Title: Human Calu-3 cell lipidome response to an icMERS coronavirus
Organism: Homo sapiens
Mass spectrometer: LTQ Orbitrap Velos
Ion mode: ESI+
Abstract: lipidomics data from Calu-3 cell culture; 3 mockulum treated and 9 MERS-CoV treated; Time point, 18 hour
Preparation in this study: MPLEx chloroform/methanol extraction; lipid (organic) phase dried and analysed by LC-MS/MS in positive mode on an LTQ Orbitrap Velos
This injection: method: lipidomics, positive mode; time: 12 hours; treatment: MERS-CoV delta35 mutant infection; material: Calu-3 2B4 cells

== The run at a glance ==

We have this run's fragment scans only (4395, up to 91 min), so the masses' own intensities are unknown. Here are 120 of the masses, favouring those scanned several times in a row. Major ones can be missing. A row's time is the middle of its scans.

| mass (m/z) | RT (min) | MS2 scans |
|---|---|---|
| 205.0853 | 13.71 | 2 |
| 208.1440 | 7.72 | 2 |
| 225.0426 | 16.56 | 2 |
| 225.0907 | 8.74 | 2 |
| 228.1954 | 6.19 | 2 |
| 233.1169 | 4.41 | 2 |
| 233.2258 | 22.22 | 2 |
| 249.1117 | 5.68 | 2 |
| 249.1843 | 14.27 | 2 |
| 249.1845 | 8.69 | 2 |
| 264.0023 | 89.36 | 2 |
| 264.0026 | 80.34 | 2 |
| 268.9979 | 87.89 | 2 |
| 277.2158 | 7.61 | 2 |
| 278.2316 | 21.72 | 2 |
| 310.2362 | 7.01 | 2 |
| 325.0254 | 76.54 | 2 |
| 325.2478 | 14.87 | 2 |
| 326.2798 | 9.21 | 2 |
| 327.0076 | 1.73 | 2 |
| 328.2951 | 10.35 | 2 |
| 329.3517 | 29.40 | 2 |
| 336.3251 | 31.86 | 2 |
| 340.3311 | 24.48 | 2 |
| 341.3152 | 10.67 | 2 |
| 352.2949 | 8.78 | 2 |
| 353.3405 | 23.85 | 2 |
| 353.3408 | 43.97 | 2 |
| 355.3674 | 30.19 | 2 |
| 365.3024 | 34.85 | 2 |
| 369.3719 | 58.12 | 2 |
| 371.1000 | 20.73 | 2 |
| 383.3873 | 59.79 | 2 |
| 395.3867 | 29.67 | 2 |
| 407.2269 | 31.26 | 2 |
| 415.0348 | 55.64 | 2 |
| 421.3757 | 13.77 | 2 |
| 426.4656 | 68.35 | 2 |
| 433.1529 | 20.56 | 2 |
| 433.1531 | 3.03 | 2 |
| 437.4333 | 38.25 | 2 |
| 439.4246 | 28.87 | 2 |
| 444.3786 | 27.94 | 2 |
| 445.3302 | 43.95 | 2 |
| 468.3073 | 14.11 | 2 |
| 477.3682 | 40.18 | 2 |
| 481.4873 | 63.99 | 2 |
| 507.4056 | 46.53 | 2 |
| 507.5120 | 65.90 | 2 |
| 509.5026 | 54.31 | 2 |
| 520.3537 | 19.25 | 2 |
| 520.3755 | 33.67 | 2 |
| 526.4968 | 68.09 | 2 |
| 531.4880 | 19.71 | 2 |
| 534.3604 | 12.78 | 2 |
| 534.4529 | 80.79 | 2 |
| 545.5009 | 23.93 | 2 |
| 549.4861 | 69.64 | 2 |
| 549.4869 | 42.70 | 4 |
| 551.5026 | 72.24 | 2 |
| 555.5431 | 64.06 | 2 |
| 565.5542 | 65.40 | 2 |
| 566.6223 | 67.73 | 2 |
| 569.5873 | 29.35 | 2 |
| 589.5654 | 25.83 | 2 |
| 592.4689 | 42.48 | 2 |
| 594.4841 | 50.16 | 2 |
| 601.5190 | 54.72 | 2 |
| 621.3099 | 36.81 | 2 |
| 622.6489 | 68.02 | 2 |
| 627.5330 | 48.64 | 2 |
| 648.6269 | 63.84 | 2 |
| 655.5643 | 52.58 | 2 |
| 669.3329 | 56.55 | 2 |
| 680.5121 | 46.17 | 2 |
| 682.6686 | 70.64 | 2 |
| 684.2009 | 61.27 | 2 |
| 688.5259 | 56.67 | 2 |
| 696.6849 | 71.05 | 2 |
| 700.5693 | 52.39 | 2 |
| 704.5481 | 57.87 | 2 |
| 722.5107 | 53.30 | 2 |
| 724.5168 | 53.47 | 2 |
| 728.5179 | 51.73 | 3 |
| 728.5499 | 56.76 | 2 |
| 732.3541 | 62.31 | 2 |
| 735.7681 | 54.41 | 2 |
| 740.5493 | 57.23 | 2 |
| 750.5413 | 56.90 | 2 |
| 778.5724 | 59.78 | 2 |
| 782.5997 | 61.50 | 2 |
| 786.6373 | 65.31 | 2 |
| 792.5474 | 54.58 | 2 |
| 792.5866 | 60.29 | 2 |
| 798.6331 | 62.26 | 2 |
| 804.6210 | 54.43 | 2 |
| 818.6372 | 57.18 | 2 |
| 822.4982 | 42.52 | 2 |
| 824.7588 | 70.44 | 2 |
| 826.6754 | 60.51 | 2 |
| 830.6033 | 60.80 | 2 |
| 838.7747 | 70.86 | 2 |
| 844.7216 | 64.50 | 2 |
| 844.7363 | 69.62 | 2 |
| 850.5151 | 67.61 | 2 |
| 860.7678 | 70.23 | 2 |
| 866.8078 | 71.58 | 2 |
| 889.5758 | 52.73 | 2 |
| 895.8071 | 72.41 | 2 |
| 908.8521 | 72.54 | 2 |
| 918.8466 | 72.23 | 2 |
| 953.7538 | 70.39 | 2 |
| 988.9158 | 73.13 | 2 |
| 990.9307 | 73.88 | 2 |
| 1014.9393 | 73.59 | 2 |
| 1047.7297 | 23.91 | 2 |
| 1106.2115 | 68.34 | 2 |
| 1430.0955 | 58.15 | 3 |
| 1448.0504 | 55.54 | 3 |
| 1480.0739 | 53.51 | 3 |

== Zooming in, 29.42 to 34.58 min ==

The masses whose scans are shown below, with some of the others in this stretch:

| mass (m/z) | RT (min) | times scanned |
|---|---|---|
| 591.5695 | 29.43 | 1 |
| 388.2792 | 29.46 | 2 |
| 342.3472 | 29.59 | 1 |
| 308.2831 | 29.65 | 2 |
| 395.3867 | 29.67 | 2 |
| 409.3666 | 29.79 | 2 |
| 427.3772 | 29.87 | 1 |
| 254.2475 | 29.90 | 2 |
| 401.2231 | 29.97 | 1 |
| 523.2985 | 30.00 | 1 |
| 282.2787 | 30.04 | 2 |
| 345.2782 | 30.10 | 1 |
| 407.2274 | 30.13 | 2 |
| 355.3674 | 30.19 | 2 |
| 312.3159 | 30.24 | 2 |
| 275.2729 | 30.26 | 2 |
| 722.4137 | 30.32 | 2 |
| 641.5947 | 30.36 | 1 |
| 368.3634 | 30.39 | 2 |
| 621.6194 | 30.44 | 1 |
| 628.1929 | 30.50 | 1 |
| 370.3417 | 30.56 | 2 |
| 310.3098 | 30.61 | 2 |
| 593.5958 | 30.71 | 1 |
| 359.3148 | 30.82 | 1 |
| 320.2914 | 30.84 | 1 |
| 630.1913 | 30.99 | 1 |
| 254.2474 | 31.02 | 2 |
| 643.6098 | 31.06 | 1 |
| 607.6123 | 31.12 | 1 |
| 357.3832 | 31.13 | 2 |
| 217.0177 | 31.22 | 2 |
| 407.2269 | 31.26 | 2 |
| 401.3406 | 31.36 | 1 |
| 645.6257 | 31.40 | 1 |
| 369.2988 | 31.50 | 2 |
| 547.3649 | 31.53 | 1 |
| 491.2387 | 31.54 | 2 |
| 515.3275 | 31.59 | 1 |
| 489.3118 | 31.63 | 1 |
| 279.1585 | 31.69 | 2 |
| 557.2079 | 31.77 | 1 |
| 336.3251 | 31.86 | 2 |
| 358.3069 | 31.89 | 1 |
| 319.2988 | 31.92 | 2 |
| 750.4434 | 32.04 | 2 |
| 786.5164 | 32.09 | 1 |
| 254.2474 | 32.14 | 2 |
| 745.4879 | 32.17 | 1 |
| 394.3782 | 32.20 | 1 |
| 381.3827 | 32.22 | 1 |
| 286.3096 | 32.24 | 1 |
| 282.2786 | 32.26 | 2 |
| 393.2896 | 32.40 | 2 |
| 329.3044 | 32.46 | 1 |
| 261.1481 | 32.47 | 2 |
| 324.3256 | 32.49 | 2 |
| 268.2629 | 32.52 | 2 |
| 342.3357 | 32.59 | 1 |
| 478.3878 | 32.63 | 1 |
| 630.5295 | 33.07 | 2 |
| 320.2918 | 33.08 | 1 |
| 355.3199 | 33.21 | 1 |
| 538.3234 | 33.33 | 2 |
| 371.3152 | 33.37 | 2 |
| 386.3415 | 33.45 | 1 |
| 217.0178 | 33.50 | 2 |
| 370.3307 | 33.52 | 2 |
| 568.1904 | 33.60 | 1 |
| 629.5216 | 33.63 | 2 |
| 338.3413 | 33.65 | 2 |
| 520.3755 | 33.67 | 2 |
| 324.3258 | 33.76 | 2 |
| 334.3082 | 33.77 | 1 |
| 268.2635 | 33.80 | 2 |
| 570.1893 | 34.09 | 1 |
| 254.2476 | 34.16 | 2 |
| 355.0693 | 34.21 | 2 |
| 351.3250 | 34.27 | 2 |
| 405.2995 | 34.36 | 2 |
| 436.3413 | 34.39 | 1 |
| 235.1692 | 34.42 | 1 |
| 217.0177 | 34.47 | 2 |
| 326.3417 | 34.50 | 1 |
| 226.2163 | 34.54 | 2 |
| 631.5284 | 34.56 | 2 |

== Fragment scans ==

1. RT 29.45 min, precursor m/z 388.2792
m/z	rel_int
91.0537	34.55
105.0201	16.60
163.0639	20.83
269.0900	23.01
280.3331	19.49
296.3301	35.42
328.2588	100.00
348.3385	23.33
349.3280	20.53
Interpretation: Neutral losses: C2H4O2 to 328.2588. Small ions: 91.0537 C7H7+.

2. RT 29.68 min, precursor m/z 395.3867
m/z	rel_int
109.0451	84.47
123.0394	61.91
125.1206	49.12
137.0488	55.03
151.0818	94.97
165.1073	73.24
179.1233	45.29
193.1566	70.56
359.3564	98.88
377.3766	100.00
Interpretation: Best ion formula, uncertain: C26H51O2+. Some main peaks are unassigned, so the spectrum may be mixed.

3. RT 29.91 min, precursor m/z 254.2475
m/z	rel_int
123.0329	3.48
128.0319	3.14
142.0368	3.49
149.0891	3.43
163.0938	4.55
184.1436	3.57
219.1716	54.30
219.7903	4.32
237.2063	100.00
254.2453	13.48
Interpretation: The ion is C16H32NO+. This scan alone may not settle the call. Some main peaks are unassigned, so the spectrum may be mixed.

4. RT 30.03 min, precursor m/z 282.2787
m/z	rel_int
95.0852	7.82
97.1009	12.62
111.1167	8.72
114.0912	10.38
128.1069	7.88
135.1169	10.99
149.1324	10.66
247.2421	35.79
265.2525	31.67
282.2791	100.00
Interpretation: A weak lead: FA 18:1 amide, C18H35NO, [M+H]+.
Peak formulas, by exact mass:
282.2791 precursor
265.2525 C18H33O+
247.2421 C18H31+
149.1324 C11H17+
135.1169 C10H15+
128.1069 C7H14NO+
114.0912 C6H12NO+
111.1167 C8H15+
97.1009 C7H13+
95.0852 C7H11+

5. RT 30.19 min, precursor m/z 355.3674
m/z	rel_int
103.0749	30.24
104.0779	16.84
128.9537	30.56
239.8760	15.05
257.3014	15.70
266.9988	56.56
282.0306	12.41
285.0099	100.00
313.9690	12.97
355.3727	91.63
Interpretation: Reads as siloxane background ion.

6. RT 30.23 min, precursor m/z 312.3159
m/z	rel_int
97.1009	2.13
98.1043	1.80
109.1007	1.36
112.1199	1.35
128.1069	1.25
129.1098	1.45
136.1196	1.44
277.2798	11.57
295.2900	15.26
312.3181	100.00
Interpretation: Neutral losses: NH3 to 295.2900, H2O + NH3 to 277.2798. Small ions: 109.1007 C8H13+, 97.1009 C7H13+.

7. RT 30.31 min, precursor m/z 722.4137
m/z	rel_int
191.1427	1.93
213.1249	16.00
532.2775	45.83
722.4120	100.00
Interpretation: [M+Na]+ of C42H57N3O6; best candidate, uncertain: Antioxidant TH-1790, Cc1cc(C(C)(C)C)c(O)c(C)c1Cn1c(=O)n(Cc2c(C)cc(C(C)(C)C)c(O)c2C)c(=O)n(Cc2c(C)cc(C(C)(C)C)c(O)c2C)c1=O. Class: Benzene and substituted derivatives.
Peak formulas, by exact mass:
722.4120 precursor
532.2775 C29H39N3NaO5+
213.1249 C13H18NaO+
191.1427 C13H19O+
Ranked candidates for C42H57N3O6 [M+Na]+:
Antioxidant TH-1790, Cc1cc(C(C)(C)C)c(O)c(C)c1Cn1c(=O)n(Cc2c(C)cc(C(C)(C)C)c(O)c2C)c(=O)n(Cc2c(C)cc(C(C)(C)C)c(O)c2C)c1=O 0.57
CCc1cc(Cn2c(=O)n(Cc3cc(CC)c(O)c(C(C)(C)C)c3)c(=O)n(Cc3cc(CC)c(O)c(C(C)(C)C)c3)c2=O)cc(C(C)(C)C)c1O 0.04
CC(C)c1cc(Cn2c(=O)n(Cc3cc(C(C)C)c(O)c(C(C)C)c3)c(=O)n(Cc3cc(C(C)C)c(O)c(C(C)C)c3)c2=O)cc(C(C)C)c1O 0.04
not listed 0.35

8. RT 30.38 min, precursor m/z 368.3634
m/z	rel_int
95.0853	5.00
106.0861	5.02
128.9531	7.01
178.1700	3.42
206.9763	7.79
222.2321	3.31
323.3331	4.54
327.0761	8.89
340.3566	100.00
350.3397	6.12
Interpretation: Small ions: 106.0861 C4H12NO2+, 95.0853 C7H11+.

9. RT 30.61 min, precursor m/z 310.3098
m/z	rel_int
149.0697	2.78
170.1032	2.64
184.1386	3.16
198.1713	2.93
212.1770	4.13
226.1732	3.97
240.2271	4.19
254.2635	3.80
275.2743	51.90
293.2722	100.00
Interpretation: Best ion formula, uncertain: C20H40NO+.

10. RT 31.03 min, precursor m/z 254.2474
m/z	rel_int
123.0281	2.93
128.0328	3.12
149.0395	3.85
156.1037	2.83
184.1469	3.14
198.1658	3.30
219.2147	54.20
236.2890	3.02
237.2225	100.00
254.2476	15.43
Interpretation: The ion is C16H32NO+. This scan alone may not settle the call.

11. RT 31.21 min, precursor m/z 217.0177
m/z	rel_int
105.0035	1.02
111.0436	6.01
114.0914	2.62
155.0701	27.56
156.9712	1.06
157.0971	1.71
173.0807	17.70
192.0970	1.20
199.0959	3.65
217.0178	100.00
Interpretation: No confident match or formula.

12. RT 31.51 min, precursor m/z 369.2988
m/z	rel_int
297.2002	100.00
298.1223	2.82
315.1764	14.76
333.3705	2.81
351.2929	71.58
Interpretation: Best ion formula, uncertain: C22H41O4+. This scan alone may not settle the call. Some main peaks are unassigned, so the spectrum may be mixed.

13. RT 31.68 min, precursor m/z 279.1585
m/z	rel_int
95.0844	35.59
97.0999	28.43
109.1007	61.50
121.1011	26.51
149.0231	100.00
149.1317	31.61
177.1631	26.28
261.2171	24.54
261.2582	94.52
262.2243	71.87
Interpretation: Likely formula C16H22O4 ([M+H]+, ion C16H23O4+).

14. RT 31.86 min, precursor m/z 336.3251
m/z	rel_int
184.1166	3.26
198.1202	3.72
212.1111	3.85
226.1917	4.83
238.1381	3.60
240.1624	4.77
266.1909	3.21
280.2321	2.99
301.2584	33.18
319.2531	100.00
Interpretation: The ion is C22H42NO+. This scan alone may not settle the call. Some main peaks are unassigned, so the spectrum may be mixed.

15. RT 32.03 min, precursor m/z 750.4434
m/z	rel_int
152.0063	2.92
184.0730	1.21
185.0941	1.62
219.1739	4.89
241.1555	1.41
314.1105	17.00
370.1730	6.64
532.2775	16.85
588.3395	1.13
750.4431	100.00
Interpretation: Likely formula C44H61N3O6 ([M+Na]+, ion C44H61N3NaO6+).
Peak formulas, by exact mass:
750.4431 precursor
588.3395 C33H47N3NaO5+
532.2775 C29H39N3NaO5+
370.1730 C18H25N3NaO4+
314.1105 C14H17N3NaO4+
241.1555 C15H22NaO+
219.1739 C15H23O+
185.0941 C11H14NaO+
152.0063 C3H3N3NaO3+
Ranked candidates for C44H61N3O6 [M+Na]+:
CC(C)(C)c1cc(Cn2c(=O)n(Cc3cc(C(C)(C)C)c(O)c(C(C)(C)C)c3)c(=O)n(Cc3cc(C(C)(C)C)c(O)c(C(C)(C)C)c3)c2=O)ccc1O 0.24
CCCCc1cc(O)ccc1Cn1c(=O)n(Cc2cc(CCCC)c(O)c(CCCC)c2)c(=O)n(Cc2cc(CCCC)c(O)c(CCCC)c2)c1=O 0.03
not listed 0.73

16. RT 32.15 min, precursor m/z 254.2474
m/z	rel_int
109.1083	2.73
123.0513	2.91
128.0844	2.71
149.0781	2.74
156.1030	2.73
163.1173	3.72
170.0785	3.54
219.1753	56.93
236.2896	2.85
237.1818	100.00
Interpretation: The ion is C16H32NO+. This scan alone may not settle the call. Some main peaks are unassigned, so the spectrum may be mixed.

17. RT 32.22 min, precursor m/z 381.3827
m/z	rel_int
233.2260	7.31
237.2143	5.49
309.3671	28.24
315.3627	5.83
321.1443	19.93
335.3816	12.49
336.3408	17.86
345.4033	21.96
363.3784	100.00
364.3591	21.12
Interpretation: Best ion formula, uncertain: C24H49N2O+.

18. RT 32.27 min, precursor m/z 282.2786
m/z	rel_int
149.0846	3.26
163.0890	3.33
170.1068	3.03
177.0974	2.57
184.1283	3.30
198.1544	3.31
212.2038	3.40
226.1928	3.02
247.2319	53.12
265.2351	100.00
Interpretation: Best ion formula, uncertain: C18H36NO+. Some main peaks are unassigned, so the spectrum may be mixed.

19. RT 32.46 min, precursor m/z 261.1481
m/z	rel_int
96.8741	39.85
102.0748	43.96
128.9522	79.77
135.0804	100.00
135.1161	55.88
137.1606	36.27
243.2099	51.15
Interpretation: Best ion formula, uncertain: C16H21O3+.

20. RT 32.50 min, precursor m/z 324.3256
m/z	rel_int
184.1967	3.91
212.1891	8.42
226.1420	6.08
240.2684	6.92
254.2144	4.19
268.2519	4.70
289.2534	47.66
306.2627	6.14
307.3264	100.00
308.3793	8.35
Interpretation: The ion is C21H42NO+. This scan alone may not settle the call. Some main peaks are unassigned, so the spectrum may be mixed.

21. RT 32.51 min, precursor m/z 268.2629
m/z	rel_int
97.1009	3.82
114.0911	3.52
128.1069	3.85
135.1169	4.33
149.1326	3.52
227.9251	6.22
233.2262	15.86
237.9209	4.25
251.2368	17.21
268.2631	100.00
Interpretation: Likely the lipid FA 17:1 amide (C17H33NO, [M+H]+).
Peak formulas, by exact mass:
268.2631 precursor
251.2368 C17H31O+
233.2262 C17H29+
135.1169 C10H15+
128.1069 C7H14NO+
114.0911 C6H12NO+
97.1009 C7H13+

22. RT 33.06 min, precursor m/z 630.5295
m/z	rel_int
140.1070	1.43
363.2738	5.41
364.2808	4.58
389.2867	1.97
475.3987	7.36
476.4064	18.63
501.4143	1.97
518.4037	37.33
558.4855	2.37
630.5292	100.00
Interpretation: Reads as inorganic or metal-containing ion. This scan alone may not settle the call.

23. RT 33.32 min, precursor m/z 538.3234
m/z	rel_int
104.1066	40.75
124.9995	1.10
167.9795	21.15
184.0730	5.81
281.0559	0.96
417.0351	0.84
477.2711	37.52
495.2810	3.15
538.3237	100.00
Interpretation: Small ions: 104.1066 C5H14NO+. Candidate ion formulas, none certain: C29H45N3NaO5+, score 0.13.

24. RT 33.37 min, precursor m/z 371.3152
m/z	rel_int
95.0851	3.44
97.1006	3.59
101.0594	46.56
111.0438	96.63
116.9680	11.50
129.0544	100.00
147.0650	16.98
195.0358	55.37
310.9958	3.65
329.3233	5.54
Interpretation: [M+H]+ of C22H42O4, probably Di(2-ethylhexyl) adipate, CCCCC(CC)COC(=O)CCCCC(=O)OCC(CC)CCCC. Class: Fatty Acyls.
Peak formulas, by exact mass:
147.0650 C6H11O4+
129.0544 C6H9O3+
111.0438 C6H7O2+
101.0594 C5H9O2+
Ranked candidates for C22H42O4 [M+H]+:
Di(2-ethylhexyl) adipate, CCCCC(CC)COC(=O)CCCCC(=O)OCC(CC)CCCC 0.78
Dioctyl adipate, CCCCCCCCOC(=O)CCCCC(=O)OCCCCCCCC 0.05
not listed 0.17

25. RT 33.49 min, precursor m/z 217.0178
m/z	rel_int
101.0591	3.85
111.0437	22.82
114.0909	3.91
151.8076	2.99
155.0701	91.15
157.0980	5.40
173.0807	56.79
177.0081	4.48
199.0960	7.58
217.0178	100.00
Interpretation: Small ions: 111.0437 C6H7O2+.

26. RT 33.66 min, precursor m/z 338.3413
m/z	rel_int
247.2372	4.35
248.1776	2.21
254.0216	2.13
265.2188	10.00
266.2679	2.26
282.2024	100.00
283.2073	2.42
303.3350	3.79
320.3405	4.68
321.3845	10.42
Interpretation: The ion is C22H44NO+. This scan alone may not settle the call. Some main peaks are unassigned, so the spectrum may be mixed.

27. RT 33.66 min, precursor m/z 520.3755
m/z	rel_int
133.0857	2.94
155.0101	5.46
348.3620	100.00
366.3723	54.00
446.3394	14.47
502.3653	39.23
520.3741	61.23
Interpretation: Likely the lipid LPC O-19:2 (C27H54NO6P, [M+H]+).
Peak formulas, by exact mass:
520.3741 precursor
502.3653 C27H53NO5P+
446.3394 C24H49NO4P+
366.3723 C24H48NO+
348.3620 C24H46N+
155.0101 C3H8O5P+

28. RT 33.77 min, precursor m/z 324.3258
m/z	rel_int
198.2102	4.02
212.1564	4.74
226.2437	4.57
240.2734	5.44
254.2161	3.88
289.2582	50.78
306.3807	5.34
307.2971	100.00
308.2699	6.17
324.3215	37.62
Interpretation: The ion is C21H42NO+. This scan alone may not settle the call.

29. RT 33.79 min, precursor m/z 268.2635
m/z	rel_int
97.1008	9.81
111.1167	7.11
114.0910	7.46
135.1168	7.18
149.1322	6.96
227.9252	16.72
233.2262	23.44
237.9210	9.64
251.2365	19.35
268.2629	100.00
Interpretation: A weak lead: FA 17:1 amide, C17H33NO, [M+H]+.
Peak formulas, by exact mass:
268.2629 precursor
251.2365 C17H31O+
233.2262 C17H29+
135.1168 C10H15+
114.0910 C6H12NO+
111.1167 C8H15+
97.1008 C7H13+

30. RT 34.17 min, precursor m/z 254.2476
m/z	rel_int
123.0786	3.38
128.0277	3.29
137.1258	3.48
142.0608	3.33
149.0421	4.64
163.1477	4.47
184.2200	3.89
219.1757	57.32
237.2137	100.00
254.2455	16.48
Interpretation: The ion is C16H32NO+. This scan alone may not settle the call. Some main peaks are unassigned, so the spectrum may be mixed.

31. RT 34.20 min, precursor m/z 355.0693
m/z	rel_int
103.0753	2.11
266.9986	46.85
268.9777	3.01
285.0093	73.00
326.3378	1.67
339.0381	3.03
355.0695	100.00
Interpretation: Reads as siloxane background ion.

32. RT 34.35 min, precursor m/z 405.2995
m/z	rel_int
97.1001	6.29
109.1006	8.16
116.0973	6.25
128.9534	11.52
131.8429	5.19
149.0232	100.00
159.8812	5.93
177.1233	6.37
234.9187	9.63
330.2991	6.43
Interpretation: Best ion formula, uncertain: C25H41O4+. This scan alone may not settle the call.
Peak formulas, by exact mass:
149.0232 C8H5O3+
109.1006 C8H13+
97.1001 C7H13+

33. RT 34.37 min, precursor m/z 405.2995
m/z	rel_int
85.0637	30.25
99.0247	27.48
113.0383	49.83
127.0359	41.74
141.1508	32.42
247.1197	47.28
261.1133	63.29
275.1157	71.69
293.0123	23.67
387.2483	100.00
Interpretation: Best ion formula, uncertain: C25H41O4+. This scan alone may not settle the call. Some main peaks are unassigned, so the spectrum may be mixed.

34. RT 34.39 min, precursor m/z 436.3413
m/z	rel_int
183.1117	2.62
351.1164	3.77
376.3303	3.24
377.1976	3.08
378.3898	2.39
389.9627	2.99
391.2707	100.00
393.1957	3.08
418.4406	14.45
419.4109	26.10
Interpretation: Best ion formula, uncertain: C26H46NO4+. This scan alone may not settle the call.

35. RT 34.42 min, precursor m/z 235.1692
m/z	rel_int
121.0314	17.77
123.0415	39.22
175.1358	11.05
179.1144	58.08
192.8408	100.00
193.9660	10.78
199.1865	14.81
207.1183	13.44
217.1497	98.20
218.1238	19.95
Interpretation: Best ion formula, uncertain: C15H23O2+. This scan alone may not settle the call.

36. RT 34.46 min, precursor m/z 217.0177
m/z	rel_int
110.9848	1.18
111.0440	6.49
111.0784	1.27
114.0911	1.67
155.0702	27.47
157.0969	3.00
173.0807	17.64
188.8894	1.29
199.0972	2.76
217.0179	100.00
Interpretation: Small ions: 111.0440 C6H7O2+.

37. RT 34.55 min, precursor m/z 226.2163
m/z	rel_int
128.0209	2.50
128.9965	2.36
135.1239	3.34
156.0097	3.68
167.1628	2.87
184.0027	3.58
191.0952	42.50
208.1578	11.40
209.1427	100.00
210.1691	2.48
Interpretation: The ion is C14H28NO+. This scan alone may not settle the call. Some main peaks are unassigned, so the spectrum may be mixed.

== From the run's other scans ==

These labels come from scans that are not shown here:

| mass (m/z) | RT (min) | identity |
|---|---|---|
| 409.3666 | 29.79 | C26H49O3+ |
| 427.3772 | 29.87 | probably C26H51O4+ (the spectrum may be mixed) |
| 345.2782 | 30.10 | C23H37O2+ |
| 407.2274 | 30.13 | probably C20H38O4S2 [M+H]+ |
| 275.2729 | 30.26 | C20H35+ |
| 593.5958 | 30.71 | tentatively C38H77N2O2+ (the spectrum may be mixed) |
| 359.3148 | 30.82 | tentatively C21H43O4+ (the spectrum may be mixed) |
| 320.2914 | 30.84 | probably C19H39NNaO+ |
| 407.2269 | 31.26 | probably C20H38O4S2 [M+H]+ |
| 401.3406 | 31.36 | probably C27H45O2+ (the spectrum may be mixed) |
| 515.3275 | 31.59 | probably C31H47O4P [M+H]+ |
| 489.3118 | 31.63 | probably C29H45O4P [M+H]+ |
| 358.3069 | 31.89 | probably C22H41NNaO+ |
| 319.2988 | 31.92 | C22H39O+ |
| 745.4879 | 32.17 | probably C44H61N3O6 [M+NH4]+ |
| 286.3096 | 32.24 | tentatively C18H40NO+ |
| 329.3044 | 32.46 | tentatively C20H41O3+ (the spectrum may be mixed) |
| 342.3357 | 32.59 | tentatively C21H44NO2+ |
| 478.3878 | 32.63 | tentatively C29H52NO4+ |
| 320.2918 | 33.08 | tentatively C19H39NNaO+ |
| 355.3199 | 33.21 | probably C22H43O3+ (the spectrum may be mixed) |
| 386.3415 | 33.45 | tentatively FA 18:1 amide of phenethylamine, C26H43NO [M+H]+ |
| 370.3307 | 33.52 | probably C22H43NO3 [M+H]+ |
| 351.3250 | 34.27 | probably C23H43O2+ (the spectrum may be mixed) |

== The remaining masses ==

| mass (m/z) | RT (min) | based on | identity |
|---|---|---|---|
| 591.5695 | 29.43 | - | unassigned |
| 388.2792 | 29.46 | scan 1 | unassigned |
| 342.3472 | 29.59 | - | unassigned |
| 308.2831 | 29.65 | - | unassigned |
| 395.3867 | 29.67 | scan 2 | tentatively C26H51O2+ (the spectrum may be mixed) |
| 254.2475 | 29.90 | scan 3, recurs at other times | probably C16H32NO+ (the spectrum may be mixed) (perhaps background, or a peak's tail) |
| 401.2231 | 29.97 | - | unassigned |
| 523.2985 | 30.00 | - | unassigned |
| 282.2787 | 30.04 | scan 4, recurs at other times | tentatively FA 18:1 amide, C18H35NO [M+H]+, usually a lab contaminant (perhaps background, or a peak's tail) |
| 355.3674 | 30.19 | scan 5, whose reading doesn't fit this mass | unassigned |
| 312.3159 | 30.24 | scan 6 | unassigned |
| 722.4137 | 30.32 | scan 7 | tentatively Antioxidant TH-1790, C42H57N3O6 [M+Na]+, usually a lab contaminant |
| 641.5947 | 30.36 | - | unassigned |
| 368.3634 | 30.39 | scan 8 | unassigned |
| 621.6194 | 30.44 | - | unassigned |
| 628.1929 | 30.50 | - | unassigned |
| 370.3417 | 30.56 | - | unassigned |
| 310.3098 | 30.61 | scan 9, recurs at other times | tentatively C20H40NO+ (perhaps background, or a peak's tail) |
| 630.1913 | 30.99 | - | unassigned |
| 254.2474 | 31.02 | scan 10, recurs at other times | probably C16H32NO+ (perhaps background, or a peak's tail) |
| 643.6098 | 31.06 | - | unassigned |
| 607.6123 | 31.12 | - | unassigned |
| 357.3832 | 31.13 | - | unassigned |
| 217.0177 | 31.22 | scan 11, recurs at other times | unassigned (perhaps background, or a peak's tail) |
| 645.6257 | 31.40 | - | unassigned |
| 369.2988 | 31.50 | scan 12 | tentatively C22H41O4+ (the spectrum may be mixed) |
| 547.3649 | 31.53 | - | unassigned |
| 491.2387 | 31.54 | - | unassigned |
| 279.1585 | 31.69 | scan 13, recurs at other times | probably C16H22O4 [M+H]+ (perhaps background, or a peak's tail) |
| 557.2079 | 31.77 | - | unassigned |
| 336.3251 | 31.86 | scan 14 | probably C22H42NO+ (the spectrum may be mixed) |
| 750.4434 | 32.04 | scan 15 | probably C44H61N3O6 [M+Na]+ |
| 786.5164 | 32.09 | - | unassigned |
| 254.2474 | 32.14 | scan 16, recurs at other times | probably C16H32NO+ (the spectrum may be mixed) (perhaps background, or a peak's tail) |
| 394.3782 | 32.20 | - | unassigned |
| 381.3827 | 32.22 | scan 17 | tentatively C24H49N2O+ |
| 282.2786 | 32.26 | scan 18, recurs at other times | tentatively C18H36NO+ (the spectrum may be mixed) (perhaps background, or a peak's tail) |
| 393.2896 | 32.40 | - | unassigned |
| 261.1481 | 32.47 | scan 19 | tentatively C16H21O3+ |
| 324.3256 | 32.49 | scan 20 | probably C21H42NO+ (the spectrum may be mixed) |
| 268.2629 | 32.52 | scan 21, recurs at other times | likely FA 17:1 amide, C17H33NO [M+H]+, usually a lab contaminant (perhaps background, or a peak's tail) |
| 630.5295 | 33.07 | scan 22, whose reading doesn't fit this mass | unassigned |
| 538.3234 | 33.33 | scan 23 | unassigned |
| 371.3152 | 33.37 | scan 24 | likely Di(2-ethylhexyl) adipate, C22H42O4 [M+H]+, usually a lab contaminant |
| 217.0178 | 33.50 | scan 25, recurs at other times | unassigned (perhaps background, or a peak's tail) |
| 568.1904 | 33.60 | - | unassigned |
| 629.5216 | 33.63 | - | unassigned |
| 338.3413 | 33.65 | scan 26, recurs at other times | probably C22H44NO+ (the spectrum may be mixed) (perhaps background, or a peak's tail) |
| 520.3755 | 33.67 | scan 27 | likely LPC O-19:2, C27H54NO6P [M+H]+ |
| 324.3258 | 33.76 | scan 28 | probably C21H42NO+ |
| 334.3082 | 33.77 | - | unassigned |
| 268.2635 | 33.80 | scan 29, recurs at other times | tentatively FA 17:1 amide, C17H33NO [M+H]+, usually a lab contaminant (perhaps background, or a peak's tail) |
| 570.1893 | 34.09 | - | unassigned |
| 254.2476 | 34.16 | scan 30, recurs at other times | probably C16H32NO+ (the spectrum may be mixed) (perhaps background, or a peak's tail) |
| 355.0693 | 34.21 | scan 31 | probably a siloxane background ion |
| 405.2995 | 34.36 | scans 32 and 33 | tentatively C25H41O4+ |
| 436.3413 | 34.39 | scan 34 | tentatively C26H46NO4+ |
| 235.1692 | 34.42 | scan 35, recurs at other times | tentatively C15H23O2+ (perhaps background, or a peak's tail) |
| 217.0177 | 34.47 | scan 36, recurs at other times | unassigned (perhaps background, or a peak's tail) |
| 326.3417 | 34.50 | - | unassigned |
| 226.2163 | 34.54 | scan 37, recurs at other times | probably C14H28NO+ (the spectrum may be mixed) (perhaps background, or a peak's tail) |
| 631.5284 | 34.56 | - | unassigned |